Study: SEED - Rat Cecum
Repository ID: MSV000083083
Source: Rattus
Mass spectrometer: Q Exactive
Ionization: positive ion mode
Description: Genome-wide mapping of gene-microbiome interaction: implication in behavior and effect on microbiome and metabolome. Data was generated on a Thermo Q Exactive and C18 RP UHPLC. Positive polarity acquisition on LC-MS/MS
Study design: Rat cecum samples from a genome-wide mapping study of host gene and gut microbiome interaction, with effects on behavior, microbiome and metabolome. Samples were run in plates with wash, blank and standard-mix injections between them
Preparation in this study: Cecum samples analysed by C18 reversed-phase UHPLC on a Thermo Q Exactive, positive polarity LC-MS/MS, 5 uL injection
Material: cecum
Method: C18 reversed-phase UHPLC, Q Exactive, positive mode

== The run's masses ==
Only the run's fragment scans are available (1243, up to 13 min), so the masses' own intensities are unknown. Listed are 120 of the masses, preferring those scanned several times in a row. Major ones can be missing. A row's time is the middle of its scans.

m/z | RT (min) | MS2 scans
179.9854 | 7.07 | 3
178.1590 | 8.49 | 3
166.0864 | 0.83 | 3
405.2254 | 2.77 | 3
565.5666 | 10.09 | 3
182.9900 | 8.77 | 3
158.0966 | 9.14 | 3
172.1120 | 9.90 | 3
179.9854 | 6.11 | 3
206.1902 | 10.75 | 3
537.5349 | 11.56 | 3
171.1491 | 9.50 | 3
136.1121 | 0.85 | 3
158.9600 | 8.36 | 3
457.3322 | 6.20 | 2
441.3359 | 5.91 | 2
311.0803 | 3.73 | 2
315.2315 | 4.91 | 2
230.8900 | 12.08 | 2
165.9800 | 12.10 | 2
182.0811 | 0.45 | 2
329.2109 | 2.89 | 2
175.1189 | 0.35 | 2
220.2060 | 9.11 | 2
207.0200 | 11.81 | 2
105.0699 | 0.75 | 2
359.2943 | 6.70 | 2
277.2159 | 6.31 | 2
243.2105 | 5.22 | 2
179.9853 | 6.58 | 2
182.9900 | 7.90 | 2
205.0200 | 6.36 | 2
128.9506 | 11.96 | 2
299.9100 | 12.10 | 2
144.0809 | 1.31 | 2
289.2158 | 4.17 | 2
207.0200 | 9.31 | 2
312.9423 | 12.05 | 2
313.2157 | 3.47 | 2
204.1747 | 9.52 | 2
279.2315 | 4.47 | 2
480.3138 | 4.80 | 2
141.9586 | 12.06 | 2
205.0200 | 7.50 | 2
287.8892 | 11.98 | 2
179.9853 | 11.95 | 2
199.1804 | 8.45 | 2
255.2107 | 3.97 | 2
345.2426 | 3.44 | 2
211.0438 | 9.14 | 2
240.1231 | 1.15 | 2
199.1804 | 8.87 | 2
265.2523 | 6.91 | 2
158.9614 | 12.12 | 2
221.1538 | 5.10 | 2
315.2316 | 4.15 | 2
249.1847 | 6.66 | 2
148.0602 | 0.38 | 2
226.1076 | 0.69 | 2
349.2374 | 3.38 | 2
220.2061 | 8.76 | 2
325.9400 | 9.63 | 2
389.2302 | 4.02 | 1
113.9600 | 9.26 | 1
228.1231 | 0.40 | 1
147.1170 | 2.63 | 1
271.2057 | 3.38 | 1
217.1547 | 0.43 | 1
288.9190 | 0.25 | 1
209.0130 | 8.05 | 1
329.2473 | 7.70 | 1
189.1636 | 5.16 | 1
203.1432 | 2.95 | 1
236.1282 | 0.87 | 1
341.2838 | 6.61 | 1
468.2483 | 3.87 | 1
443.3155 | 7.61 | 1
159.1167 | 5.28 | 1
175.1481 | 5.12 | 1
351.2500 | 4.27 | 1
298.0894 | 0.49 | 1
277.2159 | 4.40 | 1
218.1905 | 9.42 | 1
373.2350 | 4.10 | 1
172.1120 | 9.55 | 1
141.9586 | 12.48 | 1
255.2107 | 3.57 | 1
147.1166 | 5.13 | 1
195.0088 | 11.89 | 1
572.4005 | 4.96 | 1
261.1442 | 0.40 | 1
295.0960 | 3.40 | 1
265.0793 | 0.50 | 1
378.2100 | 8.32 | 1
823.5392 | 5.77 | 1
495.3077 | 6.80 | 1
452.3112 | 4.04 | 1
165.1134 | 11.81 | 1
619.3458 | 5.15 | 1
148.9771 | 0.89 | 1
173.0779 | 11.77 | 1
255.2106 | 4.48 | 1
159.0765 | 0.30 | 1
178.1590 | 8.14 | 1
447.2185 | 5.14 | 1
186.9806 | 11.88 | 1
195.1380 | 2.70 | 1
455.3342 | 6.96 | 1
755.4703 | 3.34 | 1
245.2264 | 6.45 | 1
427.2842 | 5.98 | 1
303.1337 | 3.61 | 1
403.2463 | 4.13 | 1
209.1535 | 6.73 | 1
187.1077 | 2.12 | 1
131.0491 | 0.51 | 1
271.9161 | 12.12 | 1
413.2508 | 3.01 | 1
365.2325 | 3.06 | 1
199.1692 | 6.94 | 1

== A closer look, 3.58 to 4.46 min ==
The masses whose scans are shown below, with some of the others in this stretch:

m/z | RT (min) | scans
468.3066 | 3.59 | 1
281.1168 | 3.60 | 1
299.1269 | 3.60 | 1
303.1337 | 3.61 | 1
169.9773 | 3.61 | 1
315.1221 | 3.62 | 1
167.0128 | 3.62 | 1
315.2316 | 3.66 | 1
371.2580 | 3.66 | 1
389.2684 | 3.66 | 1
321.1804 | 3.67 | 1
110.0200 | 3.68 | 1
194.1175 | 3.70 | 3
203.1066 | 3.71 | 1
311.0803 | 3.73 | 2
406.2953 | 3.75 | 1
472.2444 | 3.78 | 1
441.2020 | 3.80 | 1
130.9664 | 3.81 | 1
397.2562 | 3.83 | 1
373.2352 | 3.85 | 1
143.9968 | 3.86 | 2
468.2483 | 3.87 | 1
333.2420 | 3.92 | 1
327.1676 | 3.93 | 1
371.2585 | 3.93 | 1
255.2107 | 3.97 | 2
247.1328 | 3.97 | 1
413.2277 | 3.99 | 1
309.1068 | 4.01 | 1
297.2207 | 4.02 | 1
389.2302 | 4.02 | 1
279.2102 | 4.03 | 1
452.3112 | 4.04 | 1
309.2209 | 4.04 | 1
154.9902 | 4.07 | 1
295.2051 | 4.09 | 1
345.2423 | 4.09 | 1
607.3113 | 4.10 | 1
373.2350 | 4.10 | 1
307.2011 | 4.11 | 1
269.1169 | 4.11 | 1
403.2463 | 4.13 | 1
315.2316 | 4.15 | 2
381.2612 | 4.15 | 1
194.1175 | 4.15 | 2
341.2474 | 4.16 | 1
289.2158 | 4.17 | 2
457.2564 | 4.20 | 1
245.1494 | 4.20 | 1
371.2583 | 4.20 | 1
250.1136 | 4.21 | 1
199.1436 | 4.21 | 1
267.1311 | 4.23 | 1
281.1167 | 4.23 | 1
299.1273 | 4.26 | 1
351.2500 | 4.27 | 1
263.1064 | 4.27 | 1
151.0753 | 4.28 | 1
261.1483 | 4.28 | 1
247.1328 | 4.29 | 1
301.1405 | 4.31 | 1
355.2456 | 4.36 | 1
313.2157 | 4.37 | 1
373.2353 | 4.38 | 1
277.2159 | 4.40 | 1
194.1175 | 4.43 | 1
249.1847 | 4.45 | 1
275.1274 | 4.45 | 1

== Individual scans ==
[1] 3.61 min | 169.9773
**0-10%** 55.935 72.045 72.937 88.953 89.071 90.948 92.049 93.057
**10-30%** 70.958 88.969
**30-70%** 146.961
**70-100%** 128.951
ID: Likely inorganic or metal-containing ion. Estimated probability 0.80.

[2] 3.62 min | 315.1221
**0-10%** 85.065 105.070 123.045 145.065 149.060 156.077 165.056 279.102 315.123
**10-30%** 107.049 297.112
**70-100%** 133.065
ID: Ion C18H19O5+, likely [M+H]+ of C18H18O5; structure open. Estimated probability 0.97. Likely class: Furanoid lignans.
Possible structures for C18H18O5 [M+H]+ (probability): 5-Hydroxyenterolactone, O=C1OCC(Cc2cccc(O)c2)C1Cc1cc(O)cc(O)c1 26%; 4'-Hydroxyenterolactone, O=C1OCC(Cc2ccc(O)c(O)c2)C1Cc1cccc(O)c1 10%; 4-Hydroxyenterolactone, O=C1OCC(Cc2cccc(O)c2)C1Cc1ccc(O)c(O)c1 8%; 6'-Hydroxyenterolactone, O=C1OCC(Cc2cc(O)ccc2O)C1Cc1cccc(O)c1 4%; 6-Hydroxyenterolactone, O=C1OCC(Cc2cccc(O)c2)C1Cc1cc(O)ccc1O 4%; something else 48%
Annotated peaks: m/z 315.123 precursor; m/z 297.112 C18H17O4+ (loss of H2O); m/z 279.102 C18H15O3+ (loss of 2 H2O); m/z 149.060 C9H9O2+; m/z 133.065 C9H9O+; m/z 123.045 C7H7O2+; m/z 107.049 C7H7O+; m/z 85.065 C5H9O+

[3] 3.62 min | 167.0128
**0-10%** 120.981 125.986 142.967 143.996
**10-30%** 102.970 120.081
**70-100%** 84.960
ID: Reads as calcium adduct ion (CaC5H7N2O2+). Estimated probability 0.86.

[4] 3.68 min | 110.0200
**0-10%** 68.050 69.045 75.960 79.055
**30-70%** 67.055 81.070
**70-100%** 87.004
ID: Likely inorganic or metal-containing ion. A better scan would help confirm this. Estimated probability 0.90.

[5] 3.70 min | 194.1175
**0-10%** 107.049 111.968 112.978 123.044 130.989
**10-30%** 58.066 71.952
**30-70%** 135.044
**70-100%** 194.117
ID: Ion C11H16NO2+, likely [M]+ of C11H16NO2; structure open. Estimated probability 0.81.
Possible structures for C11H16NO2 [M]+ (probability): (4-carboxyphenyl)methyl-trimethylazanium, C[N+](C)(C)Cc1ccc(C(=O)O)cc1 48%; (3-carboxyphenyl)methyl-trimethylazanium, C[N+](C)(C)Cc1cccc(C(=O)O)c1 3%; something else 49%
Annotated peaks: m/z 194.117 precursor; m/z 135.044 C8H7O2+ (loss of C3H9N); m/z 123.044 C7H7O2+ (loss of C4H9N); m/z 107.049 C7H7O+ (loss of C4H9NO); m/z 58.066 C3H8N+

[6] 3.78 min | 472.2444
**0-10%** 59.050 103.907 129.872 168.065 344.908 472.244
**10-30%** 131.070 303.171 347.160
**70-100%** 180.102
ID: Tentative formulas, best first: C25H34N3O6+, score 0.50. Top candidate: [M+H]+ of C25H33N3O6. Under C25H34N3O6+: assigned product ions: 347.160 C18H23N2O5+, 303.171 C17H23N2O3+, 180.102 C10H14NO2+, 131.070 C6H11O3+, 59.050 C3H7O+. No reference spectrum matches.

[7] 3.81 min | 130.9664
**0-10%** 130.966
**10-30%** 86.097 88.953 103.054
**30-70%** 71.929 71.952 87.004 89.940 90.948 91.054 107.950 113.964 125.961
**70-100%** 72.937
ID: Likely inorganic or metal-containing ion. Estimated probability 0.80.

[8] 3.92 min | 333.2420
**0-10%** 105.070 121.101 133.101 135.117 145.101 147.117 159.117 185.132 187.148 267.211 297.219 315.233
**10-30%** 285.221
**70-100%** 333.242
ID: [M+H]+ of C21H32O3; a weak lead is Alfaxalone, CC(=O)C1CCC2C3CCC4CC(O)CCC4(C)C3C(=O)CC12C or something close to it. Estimated probability 0.62. Likely class: Steroids and steroid derivatives.
Possible structures for C21H32O3 [M+H]+ (probability): Alfaxalone, CC(=O)C1CCC2C3CCC4CC(O)CCC4(C)C3C(=O)CC12C 46%; CC(=O)C1CCC2C3CCC4CC(O)CCC4(C)C3C3OC3C12C 6%; something else 48%
Annotated peaks: m/z 333.242 precursor; m/z 315.233 C21H31O2+ (loss of H2O); m/z 285.221 C20H29O+ (loss of CH4O2); m/z 267.211 C20H27+; m/z 187.148 C14H19+; m/z 185.132 C14H17+; m/z 159.117 C12H15+; m/z 147.117 C11H15+; m/z 145.101 C11H13+; m/z 135.117 C10H15+; m/z 133.101 C10H13+; m/z 121.101 C9H13+; m/z 105.070 C8H9+

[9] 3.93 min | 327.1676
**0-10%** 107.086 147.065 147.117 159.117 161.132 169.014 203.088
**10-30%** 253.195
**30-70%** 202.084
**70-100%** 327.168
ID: Ion C17H24N2NaO3+, likely [M+Na]+ of C17H24N2O3; structure open. A better scan would help confirm this. Estimated probability 0.72.
Annotated peaks: m/z 327.168 precursor; m/z 202.084 C10H13NNaO2+; m/z 159.117 C12H15+; m/z 147.117 C11H15+

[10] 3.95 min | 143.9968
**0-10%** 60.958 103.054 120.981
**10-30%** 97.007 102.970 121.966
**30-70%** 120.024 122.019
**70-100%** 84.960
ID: Likely inorganic or metal-containing ion. A better scan would help confirm this. Estimated probability 0.78.

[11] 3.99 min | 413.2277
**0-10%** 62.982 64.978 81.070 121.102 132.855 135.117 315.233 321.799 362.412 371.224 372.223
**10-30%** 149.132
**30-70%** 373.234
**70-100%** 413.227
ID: Small ions: 149.132 C11H17+, 135.117 C10H15+, 121.102 C9H13+, 81.070 C6H9+. Tentative formulas, best first: C20H33N2O7+, score 0.12. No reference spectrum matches.

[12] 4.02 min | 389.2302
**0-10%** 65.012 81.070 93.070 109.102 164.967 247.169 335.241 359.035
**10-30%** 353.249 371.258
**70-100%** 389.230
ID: Ion formula probably C21H34NaO5+. A better scan would help confirm this.

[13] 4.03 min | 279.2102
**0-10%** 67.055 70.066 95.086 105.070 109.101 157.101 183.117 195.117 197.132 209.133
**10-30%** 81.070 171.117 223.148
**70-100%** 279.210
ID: Neutral losses: C4H8 to 223.148. Small ions: 171.117 C13H15+, 157.101 C12H13+, 109.101 C8H13+, 105.070 C8H9+, 95.086 C7H11+, 81.070 C6H9+, 70.066 C4H8N+, 67.055 C5H7+. No confident formula. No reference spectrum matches.

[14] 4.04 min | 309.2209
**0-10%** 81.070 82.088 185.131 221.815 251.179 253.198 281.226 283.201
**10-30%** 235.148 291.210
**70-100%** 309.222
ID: Ion formula probably C22H29O+. Estimated probability 0.87.
Annotated peaks: m/z 309.222 precursor; m/z 291.210 C22H27+ (loss of H2O); m/z 281.226 C21H29+ (loss of CO); m/z 251.179 C19H23+ (loss of C3H6O); m/z 235.148 C18H19+ (loss of C4H10O); m/z 81.070 C6H9+

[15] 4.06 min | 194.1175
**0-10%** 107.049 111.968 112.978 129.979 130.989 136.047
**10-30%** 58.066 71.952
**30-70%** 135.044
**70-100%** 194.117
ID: Ion C11H16NO2+, likely [M]+ of C11H16NO2; structure open. Estimated probability 0.81.
Possible structures for C11H16NO2 [M]+ (probability): (4-carboxyphenyl)methyl-trimethylazanium, C[N+](C)(C)Cc1ccc(C(=O)O)cc1 48%; (3-carboxyphenyl)methyl-trimethylazanium, C[N+](C)(C)Cc1cccc(C(=O)O)c1 3%; something else 49%
Annotated peaks: m/z 194.117 precursor; m/z 135.044 C8H7O2+ (loss of C3H9N); m/z 107.049 C7H7O+ (loss of C4H9NO); m/z 58.066 C3H8N+

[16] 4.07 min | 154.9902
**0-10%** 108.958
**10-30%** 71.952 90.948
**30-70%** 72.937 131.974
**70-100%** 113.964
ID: Likely inorganic or metal-containing ion. Estimated probability 0.80.

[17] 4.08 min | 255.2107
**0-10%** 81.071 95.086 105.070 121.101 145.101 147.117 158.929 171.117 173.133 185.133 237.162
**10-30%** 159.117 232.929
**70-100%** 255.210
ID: Ion formula C19H27+; adduct and structure open. Estimated probability 1.00.
Possible structures for C19H30O2 [M+H-2H2O]+ (probability): CC12C=CCC1C1C(O)CC3CC(O)CCC3(C)C1CC2 4%; CC12C=CC3C(CCC4CC(O)CCC43C)C1CCC2O 4%; Cetadiol, CC12CCC3C(CC=C4CC(O)CCC43C)C1CC(O)C2 3%; something else 89%
Annotated peaks: m/z 255.210 precursor; m/z 185.133 C14H17+ (loss of C5H10); m/z 173.133 C13H17+ (loss of C6H10); m/z 171.117 C13H15+ (loss of C6H12); m/z 159.117 C12H15+ (loss of C7H12); m/z 147.117 C11H15+; m/z 145.101 C11H13+; m/z 121.101 C9H13+; m/z 105.070 C8H9+; m/z 95.086 C7H11+; m/z 81.071 C6H9+

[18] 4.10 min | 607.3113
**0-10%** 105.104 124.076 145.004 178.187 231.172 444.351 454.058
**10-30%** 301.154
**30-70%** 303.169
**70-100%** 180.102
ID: Ion C33H43N4O7+, likely [M+H]+ of C33H42N4O7; structure open. Estimated probability 0.71.
Annotated peaks: m/z 301.154 C17H21N2O3+; m/z 180.102 C10H14NO2+; m/z 124.076 C7H10NO+

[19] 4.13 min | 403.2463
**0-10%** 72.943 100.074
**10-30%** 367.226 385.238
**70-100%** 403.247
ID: Ion formula C24H35O5+; adduct and structure open. A better scan would help confirm this. Estimated probability 0.97.
Possible structures for C24H34O5 [M+H]+ (probability): 1,3,7-Trioxo-5beta-cholan-24-oic Acid, CC(CCC(=O)O)C1CCC2C3C(=O)CC4CC(=O)CC(=O)C4(C)C3CCC12C 10%; Dehydrocholic acid, CC(CCC(=O)O)C1CCC2C3C(=O)CC4CC(=O)CCC4(C)C3CC(=O)C12C 7%; something else 83%
Annotated peaks: m/z 403.247 precursor; m/z 385.238 C24H33O4+ (loss of H2O); m/z 367.226 C24H31O3+ (loss of 2 H2O)

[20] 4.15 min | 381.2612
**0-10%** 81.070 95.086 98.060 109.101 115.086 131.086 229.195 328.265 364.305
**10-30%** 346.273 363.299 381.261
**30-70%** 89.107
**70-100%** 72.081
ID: Small ions: 131.086 C10H11+, 109.101 C8H13+, 95.086 C7H11+, 89.107 C4H13N2+, 81.070 C6H9+, 72.081 C4H10N+. No confident formula. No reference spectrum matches.

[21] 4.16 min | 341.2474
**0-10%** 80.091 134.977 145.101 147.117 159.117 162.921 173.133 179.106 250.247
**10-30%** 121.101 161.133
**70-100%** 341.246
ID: Ion formula probably C23H33O2+. Estimated probability 0.88.
Possible structures for C23H32O2 [M+H]+ (probability): CC=C1CCC2C(=C1C)CC1C2CC=C2CC(OC(C)=O)CCC21C 42%; C#CCOC(=O)C1(C)CCCC2(C)C3=CCC(C)(C=C)CC3CCC12 11%; CC(=O)OC1CCC2(C)C(=CCC3C4=CC(C)=C(C)C4(C)CCC32)C1 5%; something else 42%
Annotated peaks: m/z 341.246 precursor; m/z 179.106 C11H15O2+; m/z 173.133 C13H17+; m/z 161.133 C12H17+; m/z 159.117 C12H15+; m/z 147.117 C11H15+; m/z 145.101 C11H13+; m/z 121.101 C9H13+

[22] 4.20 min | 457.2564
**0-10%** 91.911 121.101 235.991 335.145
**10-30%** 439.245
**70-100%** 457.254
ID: Ion formula probably C25H38NaO6+. Estimated probability 0.90.
Annotated peaks: m/z 457.254 precursor; m/z 439.245 C25H36NaO5+ (loss of H2O); m/z 121.101 C9H13+

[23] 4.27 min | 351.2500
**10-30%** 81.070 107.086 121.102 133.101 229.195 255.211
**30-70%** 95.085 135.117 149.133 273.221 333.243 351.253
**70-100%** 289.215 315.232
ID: Ion formula probably C21H35O4+. Estimated probability 0.80.
Annotated peaks: m/z 351.253 precursor; m/z 333.243 C21H33O3+ (loss of H2O); m/z 315.232 C21H31O2+ (loss of 2 H2O); m/z 289.215 C19H29O2+ (loss of C2H6O2); m/z 273.221 C19H29O+ (loss of C2H6O3); m/z 255.211 C19H27+; m/z 229.195 C17H25+; m/z 149.133 C11H17+; m/z 135.117 C10H15+; m/z 133.101 C10H13+; m/z 121.102 C9H13+; m/z 107.086 C8H11+; m/z 95.085 C7H11+; m/z 81.070 C6H9+

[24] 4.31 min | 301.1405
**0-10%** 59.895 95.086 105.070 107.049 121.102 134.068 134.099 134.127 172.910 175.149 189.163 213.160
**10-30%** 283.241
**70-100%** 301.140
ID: Ion formula probably C16H22NaO4+. A better scan would help confirm this.

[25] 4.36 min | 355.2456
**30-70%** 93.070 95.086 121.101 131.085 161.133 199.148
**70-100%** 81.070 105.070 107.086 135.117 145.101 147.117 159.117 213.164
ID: Small ions: 161.133 C12H17+, 159.117 C12H15+, 147.117 C11H15+, 145.101 C11H13+, 135.117 C10H15+, 131.085 C10H11+, 121.101 C9H13+, 107.086 C8H11+, 105.070 C8H9+, 95.086 C7H11+, 93.070 C7H9+, 81.070 C6H9+. Tentative formulas, best first: C18H36NaO5+, score 0.10. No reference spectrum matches.

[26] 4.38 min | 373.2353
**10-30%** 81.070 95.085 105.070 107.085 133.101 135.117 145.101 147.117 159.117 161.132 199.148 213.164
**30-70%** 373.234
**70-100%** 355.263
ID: Ion formula probably C21H34NaO4+. Estimated probability 0.50.
Possible structures for C21H34O4 [M+Na]+ (probability): Tetrahydrocorticosterone, CC12CC(O)C3C(CCC4CC(O)CCC43C)C1CCC2C(=O)CO 38%; something else 62%
Annotated peaks: m/z 373.234 precursor; m/z 213.164 C16H21+; m/z 199.148 C15H19+; m/z 161.132 C12H17+; m/z 159.117 C12H15+; m/z 147.117 C11H15+; m/z 145.101 C11H13+; m/z 135.117 C10H15+; m/z 133.101 C10H13+; m/z 107.085 C8H11+; m/z 105.070 C8H9+; m/z 95.085 C7H11+; m/z 81.070 C6H9+

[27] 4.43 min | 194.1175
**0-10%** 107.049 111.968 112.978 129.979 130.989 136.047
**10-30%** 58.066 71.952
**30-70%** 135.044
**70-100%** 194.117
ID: Ion C11H16NO2+, likely [M]+ of C11H16NO2; structure open. Estimated probability 0.81.
Possible structures for C11H16NO2 [M]+ (probability): (4-carboxyphenyl)methyl-trimethylazanium, C[N+](C)(C)Cc1ccc(C(=O)O)cc1 48%; (3-carboxyphenyl)methyl-trimethylazanium, C[N+](C)(C)Cc1cccc(C(=O)O)c1 3%; something else 49%
Annotated peaks: m/z 194.117 precursor; m/z 135.044 C8H7O2+ (loss of C3H9N); m/z 107.049 C7H7O+ (loss of C4H9NO); m/z 58.066 C3H8N+

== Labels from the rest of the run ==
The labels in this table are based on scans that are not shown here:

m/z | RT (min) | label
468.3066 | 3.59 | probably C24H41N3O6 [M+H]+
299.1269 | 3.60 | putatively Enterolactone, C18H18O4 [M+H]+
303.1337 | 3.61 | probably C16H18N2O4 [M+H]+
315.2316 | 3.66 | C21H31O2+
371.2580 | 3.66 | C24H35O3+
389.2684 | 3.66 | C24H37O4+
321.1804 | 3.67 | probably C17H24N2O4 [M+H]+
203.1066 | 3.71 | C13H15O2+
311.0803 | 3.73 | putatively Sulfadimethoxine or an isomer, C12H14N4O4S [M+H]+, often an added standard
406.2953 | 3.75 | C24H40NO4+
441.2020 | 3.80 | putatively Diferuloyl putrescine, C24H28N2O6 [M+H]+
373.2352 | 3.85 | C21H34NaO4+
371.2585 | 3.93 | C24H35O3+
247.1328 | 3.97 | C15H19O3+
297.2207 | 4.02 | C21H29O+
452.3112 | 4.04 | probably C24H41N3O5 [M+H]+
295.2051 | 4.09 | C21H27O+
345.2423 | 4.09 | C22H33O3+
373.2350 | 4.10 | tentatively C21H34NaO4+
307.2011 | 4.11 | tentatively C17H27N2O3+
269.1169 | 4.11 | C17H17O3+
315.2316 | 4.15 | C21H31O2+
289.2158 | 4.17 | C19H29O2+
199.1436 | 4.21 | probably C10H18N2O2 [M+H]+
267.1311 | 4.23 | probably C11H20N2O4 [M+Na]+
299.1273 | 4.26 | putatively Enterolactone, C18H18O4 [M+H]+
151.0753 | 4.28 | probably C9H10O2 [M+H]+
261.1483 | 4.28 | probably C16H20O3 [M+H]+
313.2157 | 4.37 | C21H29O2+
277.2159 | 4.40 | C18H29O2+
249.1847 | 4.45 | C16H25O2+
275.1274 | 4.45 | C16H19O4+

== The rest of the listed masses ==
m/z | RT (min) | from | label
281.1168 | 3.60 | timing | probably [M+H-H2O]+ of the molecule that gives 299.1269 (putatively Enterolactone)
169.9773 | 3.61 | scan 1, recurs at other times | probably an inorganic or metal-containing ion (perhaps background, or a peak's tail)
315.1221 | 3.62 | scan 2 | probably C18H18O5 [M+H]+
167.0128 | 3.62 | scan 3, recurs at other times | probably a calcium adduct ion (perhaps background, or a peak's tail)
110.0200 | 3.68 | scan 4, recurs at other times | probably an inorganic or metal-containing ion (perhaps background, or a peak's tail)
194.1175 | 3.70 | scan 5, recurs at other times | probably C11H16NO2 [M]+ (perhaps background, or a peak's tail)
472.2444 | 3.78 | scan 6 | not assigned
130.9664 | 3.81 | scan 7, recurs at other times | probably an inorganic or metal-containing ion (perhaps background, or a peak's tail)
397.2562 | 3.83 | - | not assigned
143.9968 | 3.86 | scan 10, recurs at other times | probably an inorganic or metal-containing ion (perhaps background, or a peak's tail)
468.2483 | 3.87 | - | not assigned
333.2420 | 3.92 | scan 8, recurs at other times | tentatively Alfaxalone or an isomer, C21H32O3 [M+H]+ (perhaps background, or a peak's tail)
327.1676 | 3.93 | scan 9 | probably C17H24N2O3 [M+Na]+
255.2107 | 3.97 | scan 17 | C19H27+
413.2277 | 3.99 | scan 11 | not assigned
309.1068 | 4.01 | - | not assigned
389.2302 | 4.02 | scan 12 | tentatively C21H34NaO5+
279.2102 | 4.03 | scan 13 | not assigned
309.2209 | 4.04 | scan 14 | tentatively C22H29O+
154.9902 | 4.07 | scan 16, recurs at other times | probably an inorganic or metal-containing ion (perhaps background, or a peak's tail)
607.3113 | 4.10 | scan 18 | probably C33H42N4O7 [M+H]+
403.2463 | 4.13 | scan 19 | probably C24H35O5+
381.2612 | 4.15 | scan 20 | not assigned
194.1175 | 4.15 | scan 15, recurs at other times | probably C11H16NO2 [M]+ (perhaps background, or a peak's tail)
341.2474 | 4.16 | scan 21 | tentatively C23H33O2+
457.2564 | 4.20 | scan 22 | tentatively C25H38NaO6+
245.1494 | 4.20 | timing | probably [M+H]+ of the molecule that gives 267.1311 (C11H20N2O4)
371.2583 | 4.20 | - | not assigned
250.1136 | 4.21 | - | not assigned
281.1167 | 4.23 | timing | probably [M+H-H2O]+ of the molecule that gives 299.1273 (putatively Enterolactone)
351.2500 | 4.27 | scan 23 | tentatively C21H35O4+
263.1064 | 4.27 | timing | probably [M+H-2H2O]+ of the molecule that gives 299.1273 (putatively Enterolactone)
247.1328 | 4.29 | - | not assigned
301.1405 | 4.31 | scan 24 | tentatively C16H22NaO4+
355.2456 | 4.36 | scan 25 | not assigned
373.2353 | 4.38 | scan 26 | tentatively C21H34NaO4+
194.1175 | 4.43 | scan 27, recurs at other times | probably C11H16NO2 [M]+ (perhaps background, or a peak's tail)

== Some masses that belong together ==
- At 3.60 min, 2 masses probably come from one molecule, putatively Enterolactone (C18H18O4): 299.1269 [M+H]+ and 281.1168 [M+H-H2O]+.
- At 4.23 min, 2 masses probably come from one molecule, C11H20N2O4: 267.1311 [M+Na]+ and 245.1494 [M+H]+.
- At 4.26 min, 3 masses probably come from one molecule, putatively Enterolactone (C18H18O4): 299.1273 [M+H]+, 281.1167 [M+H-H2O]+ and 263.1064 [M+H-2H2O]+.